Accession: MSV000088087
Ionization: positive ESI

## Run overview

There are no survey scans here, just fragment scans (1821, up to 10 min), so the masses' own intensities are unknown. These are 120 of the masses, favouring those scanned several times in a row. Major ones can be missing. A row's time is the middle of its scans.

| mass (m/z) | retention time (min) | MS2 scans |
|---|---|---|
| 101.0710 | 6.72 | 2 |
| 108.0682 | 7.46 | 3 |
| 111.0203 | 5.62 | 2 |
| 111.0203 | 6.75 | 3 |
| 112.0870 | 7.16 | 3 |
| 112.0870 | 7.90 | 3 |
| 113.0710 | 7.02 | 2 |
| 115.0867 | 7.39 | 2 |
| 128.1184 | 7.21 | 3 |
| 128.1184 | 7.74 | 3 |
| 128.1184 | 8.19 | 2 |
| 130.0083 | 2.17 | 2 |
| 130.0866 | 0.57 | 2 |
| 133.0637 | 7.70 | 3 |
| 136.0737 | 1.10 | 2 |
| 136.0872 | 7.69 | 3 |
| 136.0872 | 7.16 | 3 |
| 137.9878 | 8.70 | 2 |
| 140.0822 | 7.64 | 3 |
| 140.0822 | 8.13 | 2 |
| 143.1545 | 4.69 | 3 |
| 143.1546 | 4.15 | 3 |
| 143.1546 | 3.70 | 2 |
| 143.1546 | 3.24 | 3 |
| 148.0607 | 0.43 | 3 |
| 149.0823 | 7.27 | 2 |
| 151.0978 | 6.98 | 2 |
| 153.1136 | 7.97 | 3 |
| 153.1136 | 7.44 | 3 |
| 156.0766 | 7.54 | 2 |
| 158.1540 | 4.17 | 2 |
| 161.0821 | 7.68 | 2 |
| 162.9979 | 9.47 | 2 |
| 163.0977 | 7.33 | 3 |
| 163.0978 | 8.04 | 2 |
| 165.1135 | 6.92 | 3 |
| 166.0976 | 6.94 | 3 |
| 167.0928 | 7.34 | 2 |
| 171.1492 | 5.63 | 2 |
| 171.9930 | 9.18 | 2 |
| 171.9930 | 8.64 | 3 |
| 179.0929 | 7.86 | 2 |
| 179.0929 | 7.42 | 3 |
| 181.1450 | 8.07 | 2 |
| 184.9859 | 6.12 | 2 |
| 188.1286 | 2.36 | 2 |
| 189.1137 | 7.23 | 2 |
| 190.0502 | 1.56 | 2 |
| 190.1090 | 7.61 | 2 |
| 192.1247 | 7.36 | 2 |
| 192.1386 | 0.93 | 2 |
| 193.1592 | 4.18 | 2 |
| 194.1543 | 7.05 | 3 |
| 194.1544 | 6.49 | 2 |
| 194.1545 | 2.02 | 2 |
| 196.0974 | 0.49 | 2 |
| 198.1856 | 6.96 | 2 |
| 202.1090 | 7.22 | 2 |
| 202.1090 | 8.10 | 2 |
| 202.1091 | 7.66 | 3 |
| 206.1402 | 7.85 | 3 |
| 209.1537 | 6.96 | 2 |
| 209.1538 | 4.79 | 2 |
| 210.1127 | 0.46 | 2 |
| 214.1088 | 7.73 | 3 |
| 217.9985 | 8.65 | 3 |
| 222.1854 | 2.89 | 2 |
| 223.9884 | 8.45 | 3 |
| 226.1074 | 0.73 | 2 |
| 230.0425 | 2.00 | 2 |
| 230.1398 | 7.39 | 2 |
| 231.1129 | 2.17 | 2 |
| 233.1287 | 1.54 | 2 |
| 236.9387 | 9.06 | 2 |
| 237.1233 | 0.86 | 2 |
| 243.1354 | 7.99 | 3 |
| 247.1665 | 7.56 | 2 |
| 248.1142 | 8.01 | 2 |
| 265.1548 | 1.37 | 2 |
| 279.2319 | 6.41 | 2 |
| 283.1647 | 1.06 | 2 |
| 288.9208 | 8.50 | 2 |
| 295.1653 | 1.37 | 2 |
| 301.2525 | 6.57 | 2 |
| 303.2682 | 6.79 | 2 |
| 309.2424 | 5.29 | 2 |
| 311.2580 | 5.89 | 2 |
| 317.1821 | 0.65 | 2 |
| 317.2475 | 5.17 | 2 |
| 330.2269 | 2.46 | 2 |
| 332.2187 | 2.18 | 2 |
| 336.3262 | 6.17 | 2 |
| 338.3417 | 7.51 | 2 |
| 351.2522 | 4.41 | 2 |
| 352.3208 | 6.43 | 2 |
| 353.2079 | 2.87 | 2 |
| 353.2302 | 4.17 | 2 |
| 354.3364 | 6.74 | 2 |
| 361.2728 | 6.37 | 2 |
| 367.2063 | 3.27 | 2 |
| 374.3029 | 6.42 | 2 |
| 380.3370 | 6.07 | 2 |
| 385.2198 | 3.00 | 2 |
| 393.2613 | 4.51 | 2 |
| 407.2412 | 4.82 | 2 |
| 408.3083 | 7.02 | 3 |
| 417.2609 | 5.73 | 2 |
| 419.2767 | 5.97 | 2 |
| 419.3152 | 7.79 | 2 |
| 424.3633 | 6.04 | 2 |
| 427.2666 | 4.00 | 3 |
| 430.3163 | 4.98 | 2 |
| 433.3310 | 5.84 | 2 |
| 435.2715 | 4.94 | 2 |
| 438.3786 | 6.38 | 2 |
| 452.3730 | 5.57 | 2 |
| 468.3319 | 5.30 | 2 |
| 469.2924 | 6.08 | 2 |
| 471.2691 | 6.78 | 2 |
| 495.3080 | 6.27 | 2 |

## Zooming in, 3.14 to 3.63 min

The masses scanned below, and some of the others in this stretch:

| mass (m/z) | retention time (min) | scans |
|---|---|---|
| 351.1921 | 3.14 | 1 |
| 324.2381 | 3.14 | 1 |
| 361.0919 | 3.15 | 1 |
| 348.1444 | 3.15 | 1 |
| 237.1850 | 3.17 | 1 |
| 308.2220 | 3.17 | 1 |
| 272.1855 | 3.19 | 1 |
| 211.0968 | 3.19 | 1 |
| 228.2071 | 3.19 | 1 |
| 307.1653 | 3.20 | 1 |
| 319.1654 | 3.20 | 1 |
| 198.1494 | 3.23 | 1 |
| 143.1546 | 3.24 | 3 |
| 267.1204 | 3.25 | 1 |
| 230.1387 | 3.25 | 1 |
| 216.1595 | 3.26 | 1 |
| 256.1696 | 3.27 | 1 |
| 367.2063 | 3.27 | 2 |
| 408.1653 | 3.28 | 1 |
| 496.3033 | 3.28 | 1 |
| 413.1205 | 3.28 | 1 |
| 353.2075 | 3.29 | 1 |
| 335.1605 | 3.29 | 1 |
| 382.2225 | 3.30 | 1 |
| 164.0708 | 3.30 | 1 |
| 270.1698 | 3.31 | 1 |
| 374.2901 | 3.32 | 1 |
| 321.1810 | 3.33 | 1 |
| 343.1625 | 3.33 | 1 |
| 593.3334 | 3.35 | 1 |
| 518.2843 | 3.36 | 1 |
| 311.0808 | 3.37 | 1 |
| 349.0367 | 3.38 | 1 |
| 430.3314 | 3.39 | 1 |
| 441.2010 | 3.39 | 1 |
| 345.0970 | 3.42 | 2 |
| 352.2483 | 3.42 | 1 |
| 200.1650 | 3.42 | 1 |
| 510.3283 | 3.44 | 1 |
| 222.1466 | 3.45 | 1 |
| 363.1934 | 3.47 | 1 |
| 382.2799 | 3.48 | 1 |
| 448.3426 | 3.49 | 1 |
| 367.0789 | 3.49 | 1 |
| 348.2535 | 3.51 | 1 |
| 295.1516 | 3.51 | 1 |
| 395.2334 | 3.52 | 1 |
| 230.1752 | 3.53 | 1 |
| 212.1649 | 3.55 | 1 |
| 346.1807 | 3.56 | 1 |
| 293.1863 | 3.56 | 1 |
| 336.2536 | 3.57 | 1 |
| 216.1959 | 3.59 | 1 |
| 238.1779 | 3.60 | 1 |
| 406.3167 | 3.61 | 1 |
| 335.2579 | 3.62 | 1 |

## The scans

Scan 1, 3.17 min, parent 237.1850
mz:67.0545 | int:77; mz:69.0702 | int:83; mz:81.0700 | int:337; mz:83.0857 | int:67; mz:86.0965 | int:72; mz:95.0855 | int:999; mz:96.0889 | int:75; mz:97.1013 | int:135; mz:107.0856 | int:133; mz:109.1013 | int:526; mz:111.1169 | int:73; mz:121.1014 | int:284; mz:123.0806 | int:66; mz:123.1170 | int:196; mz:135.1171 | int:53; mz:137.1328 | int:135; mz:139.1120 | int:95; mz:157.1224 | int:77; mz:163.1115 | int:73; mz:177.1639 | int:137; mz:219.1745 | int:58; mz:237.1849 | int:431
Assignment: Likely formula C15H24O2 ([M+H]+, ion C15H25O2+).
Annotated peaks: 237.1849 = C15H25O2+ precursor | 219.1745 = C15H23O+ | 177.1639 = C13H21+ | 163.1115 = C11H15O+ | 157.1224 = C9H17O2+ | 139.1120 = C9H15O+ | 137.1328 = C10H17+ | 135.1171 = C10H15+ | 123.1170 = C9H15+ | 123.0806 = C8H11O+ | 121.1014 = C9H13+ | 111.1169 = C8H15+ | 109.1013 = C8H13+ | 107.0856 = C8H11+ | 97.1013 = C7H13+ | 95.0855 = C7H11+ | 83.0857 = C6H11+ | 81.0700 = C6H9+ | 69.0702 = C5H9+ | 67.0545 = C5H7+

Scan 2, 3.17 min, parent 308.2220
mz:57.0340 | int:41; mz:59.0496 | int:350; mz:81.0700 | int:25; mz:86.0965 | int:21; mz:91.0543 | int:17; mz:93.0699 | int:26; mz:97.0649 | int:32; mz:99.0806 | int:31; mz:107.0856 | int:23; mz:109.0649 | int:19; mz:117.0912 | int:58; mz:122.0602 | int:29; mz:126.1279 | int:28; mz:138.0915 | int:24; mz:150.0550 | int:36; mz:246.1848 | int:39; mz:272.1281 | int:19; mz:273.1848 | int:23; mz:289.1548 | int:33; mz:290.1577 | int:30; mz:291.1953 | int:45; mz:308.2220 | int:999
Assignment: Tentative composition C18H30NO3+.
Annotated peaks: 308.2220 = C18H30NO3+ precursor | 291.1953 = C18H27O3+ | 273.1848 = C18H25O2+ | 246.1848 = C16H24NO+ | 150.0550 = C8H8NO2+ | 138.0915 = C8H12NO+ | 126.1279 = C8H16N+ | 122.0602 = C7H8NO+ | 117.0912 = C6H13O2+ | 109.0649 = C7H9O+ | 107.0856 = C8H11+ | 99.0806 = C6H11O+ | 97.0649 = C6H9O+ | 93.0699 = C7H9+ | 91.0543 = C7H7+ | 86.0965 = C5H12N+ | 81.0700 = C6H9+ | 59.0496 = C3H7O+ | 57.0340 = C3H5O+

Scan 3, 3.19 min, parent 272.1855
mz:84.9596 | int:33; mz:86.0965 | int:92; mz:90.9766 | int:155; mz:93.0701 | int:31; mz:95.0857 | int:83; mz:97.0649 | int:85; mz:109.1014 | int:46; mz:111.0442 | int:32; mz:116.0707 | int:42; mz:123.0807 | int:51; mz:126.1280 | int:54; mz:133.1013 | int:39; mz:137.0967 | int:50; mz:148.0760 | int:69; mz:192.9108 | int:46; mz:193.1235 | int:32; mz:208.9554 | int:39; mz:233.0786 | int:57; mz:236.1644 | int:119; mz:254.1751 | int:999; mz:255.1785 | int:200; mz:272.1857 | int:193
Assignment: Tentative composition C14H26NO4+.
Annotated peaks: 272.1857 = C14H26NO4+ precursor | 254.1751 = C14H24NO3+ | 236.1644 = C14H22NO2+ | 148.0760 = C9H10NO+ | 137.0967 = C9H13O+ | 126.1280 = C8H16N+ | 123.0807 = C8H11O+ | 116.0707 = C5H10NO2+ | 109.1014 = C8H13+ | 97.0649 = C6H9O+ | 95.0857 = C7H11+ | 86.0965 = C5H12N+

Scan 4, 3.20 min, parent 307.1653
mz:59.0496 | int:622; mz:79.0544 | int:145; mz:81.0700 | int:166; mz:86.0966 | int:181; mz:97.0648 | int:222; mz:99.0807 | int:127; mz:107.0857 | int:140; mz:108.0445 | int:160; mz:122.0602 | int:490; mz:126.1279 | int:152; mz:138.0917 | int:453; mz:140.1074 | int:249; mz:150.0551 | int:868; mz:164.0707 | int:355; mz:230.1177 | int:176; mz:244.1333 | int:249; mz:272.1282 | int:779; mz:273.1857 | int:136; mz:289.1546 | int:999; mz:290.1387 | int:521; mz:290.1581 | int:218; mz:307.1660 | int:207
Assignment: Ion formula C16H23N2O4+; adduct and structure open.
Annotated peaks: 307.1660 = C16H23N2O4+ precursor | 290.1387 = C16H20NO4+ | 289.1546 = C16H21N2O3+ | 272.1282 = C16H18NO3+ | 244.1333 = C15H18NO2+ | 230.1177 = C14H16NO2+ | 164.0707 = C9H10NO2+ | 150.0551 = C8H8NO2+ | 140.1074 = C8H14NO+ | 138.0917 = C8H12NO+ | 126.1279 = C8H16N+ | 122.0602 = C7H8NO+ | 108.0445 = C6H6NO+ | 107.0857 = C8H11+ | 99.0807 = C6H11O+ | 97.0648 = C6H9O+ | 86.0966 = C5H12N+ | 81.0700 = C6H9+ | 79.0544 = C6H7+ | 59.0496 = C3H7O+

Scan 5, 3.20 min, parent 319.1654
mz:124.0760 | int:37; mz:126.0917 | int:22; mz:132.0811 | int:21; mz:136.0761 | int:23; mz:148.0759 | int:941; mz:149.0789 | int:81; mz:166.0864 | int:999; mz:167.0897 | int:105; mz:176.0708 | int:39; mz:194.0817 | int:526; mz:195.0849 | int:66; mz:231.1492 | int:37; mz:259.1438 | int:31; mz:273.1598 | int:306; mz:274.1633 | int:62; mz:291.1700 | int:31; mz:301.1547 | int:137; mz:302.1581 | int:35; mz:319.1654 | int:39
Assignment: Likely formula C17H22N2O4 ([M+H]+, ion C17H23N2O4+).
Annotated peaks: 319.1654 = C17H23N2O4+ precursor | 301.1547 = C17H21N2O3+ | 273.1598 = C16H21N2O2+ | 194.0817 = C10H12NO3+ | 166.0864 = C9H12NO2+ | 148.0759 = C9H10NO+

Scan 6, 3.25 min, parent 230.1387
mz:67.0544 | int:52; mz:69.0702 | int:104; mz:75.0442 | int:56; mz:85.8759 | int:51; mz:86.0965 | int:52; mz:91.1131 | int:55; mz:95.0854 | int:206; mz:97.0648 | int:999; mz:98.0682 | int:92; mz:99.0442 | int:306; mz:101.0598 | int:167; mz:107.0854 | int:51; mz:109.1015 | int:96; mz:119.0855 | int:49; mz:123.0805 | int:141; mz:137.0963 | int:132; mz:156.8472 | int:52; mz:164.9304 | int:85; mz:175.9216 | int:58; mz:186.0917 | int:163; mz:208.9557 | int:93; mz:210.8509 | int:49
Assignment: Ion formula C11H20NO4+; adduct and structure open.
Annotated peaks: 137.0963 = C9H13O+ | 123.0805 = C8H11O+ | 119.0855 = C9H11+ | 109.1015 = C8H13+ | 107.0854 = C8H11+ | 101.0598 = C5H9O2+ | 99.0442 = C5H7O2+ | 97.0648 = C6H9O+ | 95.0854 = C7H11+ | 86.0965 = C5H12N+ | 75.0442 = C3H7O2+ | 69.0702 = C5H9+ | 67.0544 = C5H7+

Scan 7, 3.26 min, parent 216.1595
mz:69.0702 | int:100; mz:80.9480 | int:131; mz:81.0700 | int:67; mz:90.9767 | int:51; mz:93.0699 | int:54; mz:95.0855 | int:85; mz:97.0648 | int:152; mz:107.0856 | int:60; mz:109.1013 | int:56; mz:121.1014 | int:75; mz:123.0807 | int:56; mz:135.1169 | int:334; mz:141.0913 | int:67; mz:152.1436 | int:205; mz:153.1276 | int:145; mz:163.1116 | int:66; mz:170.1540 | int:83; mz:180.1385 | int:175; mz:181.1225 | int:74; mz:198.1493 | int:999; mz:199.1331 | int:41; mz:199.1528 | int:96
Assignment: Likely formula C11H21NO3 ([M+H]+, ion C11H22NO3+).
Annotated peaks: 199.1331 = C11H19O3+ | 198.1493 = C11H20NO2+ | 181.1225 = C11H17O2+ | 180.1385 = C11H18NO+ | 170.1540 = C10H20NO+ | 163.1116 = C11H15O+ | 153.1276 = C10H17O+ | 152.1436 = C10H18N+ | 141.0913 = C8H13O2+ | 135.1169 = C10H15+ | 123.0807 = C8H11O+ | 121.1014 = C9H13+ | 109.1013 = C8H13+ | 107.0856 = C8H11+ | 97.0648 = C6H9O+ | 95.0855 = C7H11+ | 93.0699 = C7H9+ | 81.0700 = C6H9+ | 69.0702 = C5H9+
Ranked candidates for C11H21NO3 [M+H]+: 0.19 11-amino-11-oxoundecanoic acid, NC(=O)CCCCCCCCCC(=O)O (in silico) | 0.03 11-amino-2-oxoundecanoic acid, NCCCCCCCCCC(=O)C(=O)O | 0.78 none of these

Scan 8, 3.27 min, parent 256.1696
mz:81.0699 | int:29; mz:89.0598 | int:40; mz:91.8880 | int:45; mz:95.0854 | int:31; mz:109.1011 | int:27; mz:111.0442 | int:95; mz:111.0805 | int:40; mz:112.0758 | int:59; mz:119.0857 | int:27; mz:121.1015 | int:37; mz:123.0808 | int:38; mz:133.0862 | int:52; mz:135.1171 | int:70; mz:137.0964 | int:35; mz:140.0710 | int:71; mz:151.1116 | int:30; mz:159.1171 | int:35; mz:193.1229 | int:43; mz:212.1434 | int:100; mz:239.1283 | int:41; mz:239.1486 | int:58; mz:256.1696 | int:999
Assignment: Tentative composition C17H22NO+.

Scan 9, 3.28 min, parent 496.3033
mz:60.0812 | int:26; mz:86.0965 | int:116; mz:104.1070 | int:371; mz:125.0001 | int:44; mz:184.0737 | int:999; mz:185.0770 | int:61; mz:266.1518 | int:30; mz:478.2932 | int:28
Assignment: Lipid PC 15:0 (C23H46NO8P, [M+H]+); chains and positions are not fixed.
Annotated peaks: 184.0737 = C5H15NO4P+ | 125.0001 = C2H6O4P+ | 104.1070 = C5H14NO+ | 86.0965 = C5H12N+

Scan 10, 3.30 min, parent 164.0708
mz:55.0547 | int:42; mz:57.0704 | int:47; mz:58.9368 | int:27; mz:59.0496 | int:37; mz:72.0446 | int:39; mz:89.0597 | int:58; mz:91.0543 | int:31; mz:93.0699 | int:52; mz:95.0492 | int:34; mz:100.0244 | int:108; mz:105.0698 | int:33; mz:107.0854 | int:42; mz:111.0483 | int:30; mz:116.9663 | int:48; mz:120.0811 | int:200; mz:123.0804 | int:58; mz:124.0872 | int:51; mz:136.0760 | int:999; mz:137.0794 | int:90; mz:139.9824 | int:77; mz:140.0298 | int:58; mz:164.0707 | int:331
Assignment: Ion formula C9H10NO2+; adduct and structure open.
Annotated peaks: 164.0707 = C9H10NO2+ precursor | 136.0760 = C8H10NO+ | 120.0811 = C8H10N+ | 93.0699 = C7H9+ | 55.0547 = C4H7+

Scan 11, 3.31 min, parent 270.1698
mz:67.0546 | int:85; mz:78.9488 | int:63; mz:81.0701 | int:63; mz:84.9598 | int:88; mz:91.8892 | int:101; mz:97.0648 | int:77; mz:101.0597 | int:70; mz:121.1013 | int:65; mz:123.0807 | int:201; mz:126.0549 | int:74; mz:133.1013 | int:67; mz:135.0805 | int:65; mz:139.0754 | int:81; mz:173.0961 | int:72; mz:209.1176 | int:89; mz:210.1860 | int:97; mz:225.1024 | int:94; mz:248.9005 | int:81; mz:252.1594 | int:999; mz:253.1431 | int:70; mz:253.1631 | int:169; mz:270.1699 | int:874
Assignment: Ion formula C14H24NO4+; adduct and structure open.
Annotated peaks: 270.1699 = C14H24NO4+ precursor | 253.1431 = C14H21O4+ | 252.1594 = C14H22NO3+ | 209.1176 = C12H17O3+ | 173.0961 = C12H13O+ | 139.0754 = C8H11O2+ | 135.0805 = C9H11O+ | 133.1013 = C10H13+ | 126.0549 = C6H8NO2+ | 123.0807 = C8H11O+ | 121.1013 = C9H13+ | 101.0597 = C5H9O2+ | 97.0648 = C6H9O+ | 81.0701 = C6H9+ | 67.0546 = C5H7+

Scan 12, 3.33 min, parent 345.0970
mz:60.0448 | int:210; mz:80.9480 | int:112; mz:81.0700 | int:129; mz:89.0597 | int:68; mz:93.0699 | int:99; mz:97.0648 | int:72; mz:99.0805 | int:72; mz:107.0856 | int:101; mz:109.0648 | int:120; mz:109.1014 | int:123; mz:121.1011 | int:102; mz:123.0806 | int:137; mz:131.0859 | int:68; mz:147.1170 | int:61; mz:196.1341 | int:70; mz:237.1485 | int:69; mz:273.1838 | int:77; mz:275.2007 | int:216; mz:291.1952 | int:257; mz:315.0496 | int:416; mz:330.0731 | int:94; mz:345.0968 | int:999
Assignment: Tentative composition C18H17O7+.
Annotated peaks: 345.0968 = C18H17O7+ precursor | 330.0731 = C17H14O7+• | 315.0496 = C16H11O7+ | 131.0859 = C10H11+ | 123.0806 = C8H11O+ | 109.0648 = C7H9O+ | 107.0856 = C8H11+ | 99.0805 = C6H11O+ | 97.0648 = C6H9O+ | 93.0699 = C7H9+ | 89.0597 = C4H9O2+ | 81.0700 = C6H9+

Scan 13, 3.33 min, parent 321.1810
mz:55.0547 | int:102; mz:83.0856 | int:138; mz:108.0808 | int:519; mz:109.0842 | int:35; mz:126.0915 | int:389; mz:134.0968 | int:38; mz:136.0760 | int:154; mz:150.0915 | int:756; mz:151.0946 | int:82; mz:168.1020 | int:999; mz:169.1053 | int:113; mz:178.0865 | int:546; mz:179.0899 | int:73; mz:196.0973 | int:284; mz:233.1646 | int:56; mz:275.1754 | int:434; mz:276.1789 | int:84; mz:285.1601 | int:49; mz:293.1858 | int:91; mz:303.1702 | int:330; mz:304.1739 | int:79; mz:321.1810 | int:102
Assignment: Likely formula C17H24N2O4 ([M+H]+, ion C17H25N2O4+).
Annotated peaks: 321.1810 = C17H25N2O4+ precursor | 303.1702 = C17H23N2O3+ | 293.1858 = C16H25N2O3+ | 285.1601 = C17H21N2O2+ | 275.1754 = C16H23N2O2+ | 233.1646 = C14H21N2O+ | 196.0973 = C10H14NO3+ | 178.0865 = C10H12NO2+ | 168.1020 = C9H14NO2+ | 150.0915 = C9H12NO+ | 136.0760 = C8H10NO+ | 126.0915 = C7H12NO+ | 108.0808 = C7H10N+ | 83.0856 = C6H11+ | 55.0547 = C4H7+

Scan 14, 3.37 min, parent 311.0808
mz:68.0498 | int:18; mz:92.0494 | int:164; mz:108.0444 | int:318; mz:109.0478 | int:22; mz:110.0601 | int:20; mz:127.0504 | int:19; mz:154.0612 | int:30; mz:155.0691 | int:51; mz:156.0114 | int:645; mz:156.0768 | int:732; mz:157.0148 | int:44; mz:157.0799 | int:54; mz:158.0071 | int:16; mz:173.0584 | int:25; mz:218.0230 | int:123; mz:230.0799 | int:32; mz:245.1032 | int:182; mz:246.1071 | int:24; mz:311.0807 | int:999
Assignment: [M+H]+ of Sulfadimethoxine (C12H14N4O4S); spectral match. COc1cc(NS(=O)(=O)c2ccc(N)cc2)nc(OC)n1 Could also be Sulfadoxine (COc1ncnc(NS(=O)(=O)c2ccc(N)cc2)c1OC). (Benzenoids > Benzene and substituted derivatives).
Annotated peaks: 311.0807 = C12H15N4O4S+ precursor | 245.1032 = C12H13N4O2+ | 218.0230 = C6H8N3O4S+ | 156.0768 = C6H10N3O2+ | 156.0114 = C6H6NO2S+ | 154.0612 = C6H8N3O2+ | 127.0504 = C5H7N2O2+ | 110.0601 = C6H8NO+ | 108.0444 = C6H6NO+ | 92.0494 = C6H6N+

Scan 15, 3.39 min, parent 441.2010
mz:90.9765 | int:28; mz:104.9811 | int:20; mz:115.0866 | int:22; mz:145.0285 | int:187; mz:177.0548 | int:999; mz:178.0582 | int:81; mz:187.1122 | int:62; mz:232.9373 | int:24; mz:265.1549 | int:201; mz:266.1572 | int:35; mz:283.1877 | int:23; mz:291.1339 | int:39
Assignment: Level 3: C24H28N2O6 | [M+H]+ | Diferuloyl putrescine or isomer | COc1cc(C=CC(=O)NCCCCNC(=O)C=Cc2ccc(O)c(OC)c2)ccc1O.
Annotated peaks: 291.1339 = C15H19N2O4+ | 265.1549 = C14H21N2O3+ | 177.0548 = C10H9O3+ | 145.0285 = C9H5O2+ | 115.0866 = C5H11N2O+

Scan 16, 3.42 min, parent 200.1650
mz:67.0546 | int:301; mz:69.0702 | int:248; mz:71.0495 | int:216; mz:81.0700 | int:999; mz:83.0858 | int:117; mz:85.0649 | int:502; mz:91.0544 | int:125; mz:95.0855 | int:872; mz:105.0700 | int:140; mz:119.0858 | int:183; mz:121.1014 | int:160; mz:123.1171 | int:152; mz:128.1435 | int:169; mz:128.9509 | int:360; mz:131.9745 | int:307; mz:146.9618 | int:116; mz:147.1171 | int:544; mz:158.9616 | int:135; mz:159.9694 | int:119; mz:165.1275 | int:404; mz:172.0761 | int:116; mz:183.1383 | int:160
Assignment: Ion formula C11H22NO2+; adduct and structure open.
Annotated peaks: 183.1383 = C11H19O2+ | 165.1275 = C11H17O+ | 147.1171 = C11H15+ | 123.1171 = C9H15+ | 121.1014 = C9H13+ | 119.0858 = C9H11+ | 105.0700 = C8H9+ | 95.0855 = C7H11+ | 91.0544 = C7H7+ | 85.0649 = C5H9O+ | 83.0858 = C6H11+ | 81.0700 = C6H9+ | 71.0495 = C4H7O+ | 69.0702 = C5H9+ | 67.0546 = C5H7+

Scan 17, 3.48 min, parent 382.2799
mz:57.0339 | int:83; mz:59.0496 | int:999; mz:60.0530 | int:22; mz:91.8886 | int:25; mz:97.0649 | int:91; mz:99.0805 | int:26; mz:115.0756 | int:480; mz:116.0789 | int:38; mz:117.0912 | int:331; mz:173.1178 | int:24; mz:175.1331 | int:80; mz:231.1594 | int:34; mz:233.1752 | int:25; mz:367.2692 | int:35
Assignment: Likely formula C18H36O7 ([M+NH4]+, ion C18H40NO7+). Class: Organooxygen compounds.
Annotated peaks: 175.1331 = C9H19O3+ | 117.0912 = C6H13O2+ | 115.0756 = C6H11O2+ | 97.0649 = C6H9O+ | 59.0496 = C3H7O+ | 57.0339 = C3H5O+

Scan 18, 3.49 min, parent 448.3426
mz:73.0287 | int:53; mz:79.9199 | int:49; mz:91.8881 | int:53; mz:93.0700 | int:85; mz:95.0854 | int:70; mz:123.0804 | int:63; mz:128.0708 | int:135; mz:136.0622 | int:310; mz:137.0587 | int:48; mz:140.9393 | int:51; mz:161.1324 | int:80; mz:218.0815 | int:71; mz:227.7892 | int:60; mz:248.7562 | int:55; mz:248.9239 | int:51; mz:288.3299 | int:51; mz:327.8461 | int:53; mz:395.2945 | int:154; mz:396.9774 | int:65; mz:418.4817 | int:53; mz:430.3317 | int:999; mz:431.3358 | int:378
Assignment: Ion formula C27H46NO4+; adduct and structure open. Class: Steroids and steroid derivatives.
Annotated peaks: 430.3317 = C27H44NO3+ | 395.2945 = C27H39O2+ | 218.0815 = C12H12NO3+ | 161.1324 = C12H17+ | 128.0708 = C6H10NO2+ | 123.0804 = C8H11O+ | 95.0854 = C7H11+ | 93.0700 = C7H9+ | 73.0287 = C3H5O2+

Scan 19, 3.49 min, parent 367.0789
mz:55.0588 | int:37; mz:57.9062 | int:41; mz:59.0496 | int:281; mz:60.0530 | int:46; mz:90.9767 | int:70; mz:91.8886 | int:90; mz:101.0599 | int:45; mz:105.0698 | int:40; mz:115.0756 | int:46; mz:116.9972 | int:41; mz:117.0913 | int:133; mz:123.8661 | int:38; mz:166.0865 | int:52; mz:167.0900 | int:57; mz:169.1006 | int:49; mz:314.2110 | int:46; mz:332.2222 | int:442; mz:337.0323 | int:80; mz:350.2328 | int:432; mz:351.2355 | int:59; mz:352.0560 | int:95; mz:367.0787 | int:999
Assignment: Ion formula C18H16NaO7+; adduct and structure open. A better scan would help confirm this.

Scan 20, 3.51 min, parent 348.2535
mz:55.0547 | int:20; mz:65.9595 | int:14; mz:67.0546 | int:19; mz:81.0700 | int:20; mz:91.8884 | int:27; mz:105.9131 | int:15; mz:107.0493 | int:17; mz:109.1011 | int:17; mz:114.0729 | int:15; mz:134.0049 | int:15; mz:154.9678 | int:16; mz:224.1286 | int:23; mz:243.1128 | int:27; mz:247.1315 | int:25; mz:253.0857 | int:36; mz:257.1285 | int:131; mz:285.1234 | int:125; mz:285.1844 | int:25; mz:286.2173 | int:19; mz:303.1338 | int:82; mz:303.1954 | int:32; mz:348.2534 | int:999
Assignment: Losses from the precursor: C2H7N to 303.1954. Low-mass fragments fit 109.1011 C8H13+, 107.0493 C7H7O+, 81.0700 C6H9+, 67.0546 C5H7+, 55.0547 C4H7+. Formula: undetermined. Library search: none.

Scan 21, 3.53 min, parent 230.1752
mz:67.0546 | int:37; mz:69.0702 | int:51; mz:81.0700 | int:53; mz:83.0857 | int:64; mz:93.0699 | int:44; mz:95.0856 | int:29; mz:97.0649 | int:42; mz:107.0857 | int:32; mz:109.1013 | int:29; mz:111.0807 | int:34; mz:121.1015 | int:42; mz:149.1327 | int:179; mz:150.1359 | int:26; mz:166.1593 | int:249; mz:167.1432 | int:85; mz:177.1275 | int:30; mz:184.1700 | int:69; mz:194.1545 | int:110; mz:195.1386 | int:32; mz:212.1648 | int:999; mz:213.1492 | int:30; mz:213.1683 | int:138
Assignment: Likely formula C12H23NO3 ([M+H]+, ion C12H24NO3+).
Annotated peaks: 212.1648 = C12H22NO2+ | 194.1545 = C12H20NO+ | 184.1700 = C11H22NO+ | 167.1432 = C11H19O+ | 166.1593 = C11H20N+ | 149.1327 = C11H17+ | 121.1015 = C9H13+ | 97.0649 = C6H9O+ | 93.0699 = C7H9+ | 83.0857 = C6H11+ | 81.0700 = C6H9+ | 69.0702 = C5H9+
Ranked candidates for C12H23NO3 [M+H]+: 0.21 12-amino-12-oxododecanoic acid, NC(=O)CCCCCCCCCCC(=O)O (in silico) | 0.79 none of these

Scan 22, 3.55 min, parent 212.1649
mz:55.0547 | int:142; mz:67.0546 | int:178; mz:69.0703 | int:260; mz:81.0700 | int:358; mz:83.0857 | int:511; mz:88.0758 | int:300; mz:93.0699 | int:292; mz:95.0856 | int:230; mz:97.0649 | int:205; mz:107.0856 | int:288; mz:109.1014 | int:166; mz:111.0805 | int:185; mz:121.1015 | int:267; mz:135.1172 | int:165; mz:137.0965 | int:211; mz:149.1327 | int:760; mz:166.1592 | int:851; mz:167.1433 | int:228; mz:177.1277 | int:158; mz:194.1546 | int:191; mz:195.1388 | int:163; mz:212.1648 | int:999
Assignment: Comes out with scan 21, and the two masses fit one molecule, C12H23NO3, as [M+H]+ there and [M+H-H2O]+ here. The ion is then C12H22NO2+.
Annotated peaks: 212.1648 = C12H22NO2+ precursor | 167.1433 = C11H19O+ | 166.1592 = C11H20N+ | 149.1327 = C11H17+ | 135.1172 = C10H15+ | 121.1015 = C9H13+ | 111.0805 = C7H11O+ | 109.1014 = C8H13+ | 107.0856 = C8H11+ | 97.0649 = C6H9O+ | 95.0856 = C7H11+ | 93.0699 = C7H9+ | 88.0758 = C4H10NO+ | 83.0857 = C6H11+ | 81.0700 = C6H9+ | 69.0703 = C5H9+ | 67.0546 = C5H7+ | 55.0547 = C4H7+

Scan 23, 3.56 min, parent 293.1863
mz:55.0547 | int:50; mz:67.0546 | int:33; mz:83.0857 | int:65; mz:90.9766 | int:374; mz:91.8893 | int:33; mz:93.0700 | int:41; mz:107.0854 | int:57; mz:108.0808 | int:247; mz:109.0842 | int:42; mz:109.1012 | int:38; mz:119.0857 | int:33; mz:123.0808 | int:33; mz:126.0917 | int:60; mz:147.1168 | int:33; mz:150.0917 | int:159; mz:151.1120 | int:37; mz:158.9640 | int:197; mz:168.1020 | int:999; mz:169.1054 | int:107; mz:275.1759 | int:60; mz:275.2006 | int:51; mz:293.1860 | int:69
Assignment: Ion formula C16H25N2O3+; adduct and structure open.
Annotated peaks: 293.1860 = C16H25N2O3+ precursor | 275.1759 = C16H23N2O2+ | 168.1020 = C9H14NO2+ | 150.0917 = C9H12NO+ | 126.0917 = C7H12NO+ | 108.0808 = C7H10N+ | 107.0854 = C8H11+ | 93.0700 = C7H9+ | 83.0857 = C6H11+ | 55.0547 = C4H7+

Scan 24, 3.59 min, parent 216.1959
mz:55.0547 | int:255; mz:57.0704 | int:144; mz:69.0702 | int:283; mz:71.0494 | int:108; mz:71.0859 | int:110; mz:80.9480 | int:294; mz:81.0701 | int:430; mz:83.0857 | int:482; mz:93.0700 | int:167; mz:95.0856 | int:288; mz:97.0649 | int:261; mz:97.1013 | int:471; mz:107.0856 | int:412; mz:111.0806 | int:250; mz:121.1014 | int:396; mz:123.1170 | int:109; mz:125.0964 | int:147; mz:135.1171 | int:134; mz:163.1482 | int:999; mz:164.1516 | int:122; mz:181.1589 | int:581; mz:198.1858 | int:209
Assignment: Ion formula C12H26NO2+; adduct and structure open. Class: Fatty Acyls.
Annotated peaks: 198.1858 = C12H24NO+ | 181.1589 = C12H21O+ | 163.1482 = C12H19+ | 135.1171 = C10H15+ | 123.1170 = C9H15+ | 121.1014 = C9H13+ | 111.0806 = C7H11O+ | 107.0856 = C8H11+ | 97.1013 = C7H13+ | 97.0649 = C6H9O+ | 95.0856 = C7H11+ | 93.0700 = C7H9+ | 83.0857 = C6H11+ | 81.0701 = C6H9+ | 71.0859 = C5H11+ | 71.0494 = C4H7O+ | 69.0702 = C5H9+ | 57.0704 = C4H9+ | 55.0547 = C4H7+

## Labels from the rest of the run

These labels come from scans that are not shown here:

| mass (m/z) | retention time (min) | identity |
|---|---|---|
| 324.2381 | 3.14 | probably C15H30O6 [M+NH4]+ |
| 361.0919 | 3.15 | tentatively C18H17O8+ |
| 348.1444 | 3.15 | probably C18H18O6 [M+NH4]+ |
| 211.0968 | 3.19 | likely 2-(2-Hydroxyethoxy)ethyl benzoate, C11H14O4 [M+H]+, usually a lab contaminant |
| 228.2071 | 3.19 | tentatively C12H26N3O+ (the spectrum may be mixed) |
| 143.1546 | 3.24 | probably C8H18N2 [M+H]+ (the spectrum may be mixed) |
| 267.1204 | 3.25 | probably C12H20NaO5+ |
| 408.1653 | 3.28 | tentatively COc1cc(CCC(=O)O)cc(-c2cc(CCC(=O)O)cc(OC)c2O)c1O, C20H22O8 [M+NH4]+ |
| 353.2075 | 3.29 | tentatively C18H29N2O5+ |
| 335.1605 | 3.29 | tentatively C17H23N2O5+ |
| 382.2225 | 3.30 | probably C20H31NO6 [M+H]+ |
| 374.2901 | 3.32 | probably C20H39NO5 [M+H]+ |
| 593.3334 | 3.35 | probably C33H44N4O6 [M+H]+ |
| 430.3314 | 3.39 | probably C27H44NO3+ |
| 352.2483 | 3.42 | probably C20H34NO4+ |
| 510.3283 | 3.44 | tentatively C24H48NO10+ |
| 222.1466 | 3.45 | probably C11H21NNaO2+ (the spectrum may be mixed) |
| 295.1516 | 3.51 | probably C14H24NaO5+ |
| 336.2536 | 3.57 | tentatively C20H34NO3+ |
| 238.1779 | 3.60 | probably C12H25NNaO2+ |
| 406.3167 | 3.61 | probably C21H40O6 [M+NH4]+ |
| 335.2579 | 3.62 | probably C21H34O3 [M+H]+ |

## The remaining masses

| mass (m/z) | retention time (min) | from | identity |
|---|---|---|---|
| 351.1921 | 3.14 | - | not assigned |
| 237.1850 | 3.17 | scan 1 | probably C15H24O2 [M+H]+ |
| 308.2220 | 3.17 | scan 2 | tentatively C18H30NO3+ |
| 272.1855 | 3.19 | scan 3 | tentatively C14H26NO4+ |
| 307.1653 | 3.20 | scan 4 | C16H23N2O4+ |
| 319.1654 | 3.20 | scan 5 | probably C17H22N2O4 [M+H]+ |
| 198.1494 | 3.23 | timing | probably [M+H-H2O]+ of the molecule that gives 216.1595 (C11H21NO3) |
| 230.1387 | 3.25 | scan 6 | C11H20NO4+ |
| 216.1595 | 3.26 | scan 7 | probably C11H21NO3 [M+H]+ |
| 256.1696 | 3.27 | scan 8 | tentatively C17H22NO+ |
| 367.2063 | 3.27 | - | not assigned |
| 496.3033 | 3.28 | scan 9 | PC 15:0, C23H46NO8P [M+H]+ |
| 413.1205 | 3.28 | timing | probably [M+Na]+ of the molecule that gives 408.1653 (C20H22O8) |
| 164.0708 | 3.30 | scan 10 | C9H10NO2+ |
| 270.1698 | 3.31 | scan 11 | C14H24NO4+ |
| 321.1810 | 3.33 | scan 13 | probably C17H24N2O4 [M+H]+ |
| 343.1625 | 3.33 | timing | probably [M+Na]+ of the molecule that gives 321.1810 (C17H24N2O4) |
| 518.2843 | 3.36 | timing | probably [M+Na]+ of the molecule that gives 496.3033 (PC 15:0) |
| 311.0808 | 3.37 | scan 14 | putatively Sulfadimethoxine or an isomer, C12H14N4O4S [M+H]+, often an added standard |
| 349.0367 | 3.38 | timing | probably [M+K]+ of the molecule that gives 311.0808 (putatively Sulfadimethoxine or an isomer), often an added standard |
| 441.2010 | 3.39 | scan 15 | tentatively Diferuloyl putrescine or an isomer, C24H28N2O6 [M+H]+ |
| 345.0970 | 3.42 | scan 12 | tentatively C18H17O7+ |
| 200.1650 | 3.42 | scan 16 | C11H22NO2+ |
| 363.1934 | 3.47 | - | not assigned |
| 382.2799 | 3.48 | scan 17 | probably C18H36O7 [M+NH4]+ |
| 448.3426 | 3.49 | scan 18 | C27H46NO4+ |
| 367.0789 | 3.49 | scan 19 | probably C18H16NaO7+ |
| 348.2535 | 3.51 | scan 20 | not assigned |
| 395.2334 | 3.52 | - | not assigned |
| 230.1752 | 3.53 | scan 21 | probably C12H23NO3 [M+H]+ |
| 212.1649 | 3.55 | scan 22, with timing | probably [M+H-H2O]+ of the molecule that gives 230.1752 (C12H23NO3) |
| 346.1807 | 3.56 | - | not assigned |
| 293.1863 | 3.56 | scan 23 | C16H25N2O3+ |
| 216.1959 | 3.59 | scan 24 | C12H26NO2+ |

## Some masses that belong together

- At 3.26 min, 2 masses probably come from one molecule, C11H21NO3: 216.1595 [M+H]+ and 198.1494 [M+H-H2O]+.
- At 3.28 min, 2 masses probably come from one molecule, tentatively COc1cc(CCC(=O)O)cc(-c2cc(CCC(=O)O)cc(OC)c2O)c1O (C20H22O8): 408.1653 [M+NH4]+ and 413.1205 [M+Na]+.
- At 3.28 min, 2 masses probably come from one molecule, PC 15:0 (C23H46NO8P): 496.3033 [M+H]+ and 518.2843 [M+Na]+.
- At 3.33 min, 2 masses probably come from one molecule, C17H24N2O4: 321.1810 [M+H]+ and 343.1625 [M+Na]+.
- At 3.37 min, 2 masses probably come from one molecule, putatively Sulfadimethoxine or an isomer (C12H14N4O4S), often an added standard: 311.0808 [M+H]+ and 349.0367 [M+K]+.
- At 3.53 min, 2 masses probably come from one molecule, C12H23NO3: 230.1752 [M+H]+ and 212.1649 [M+H-H2O]+.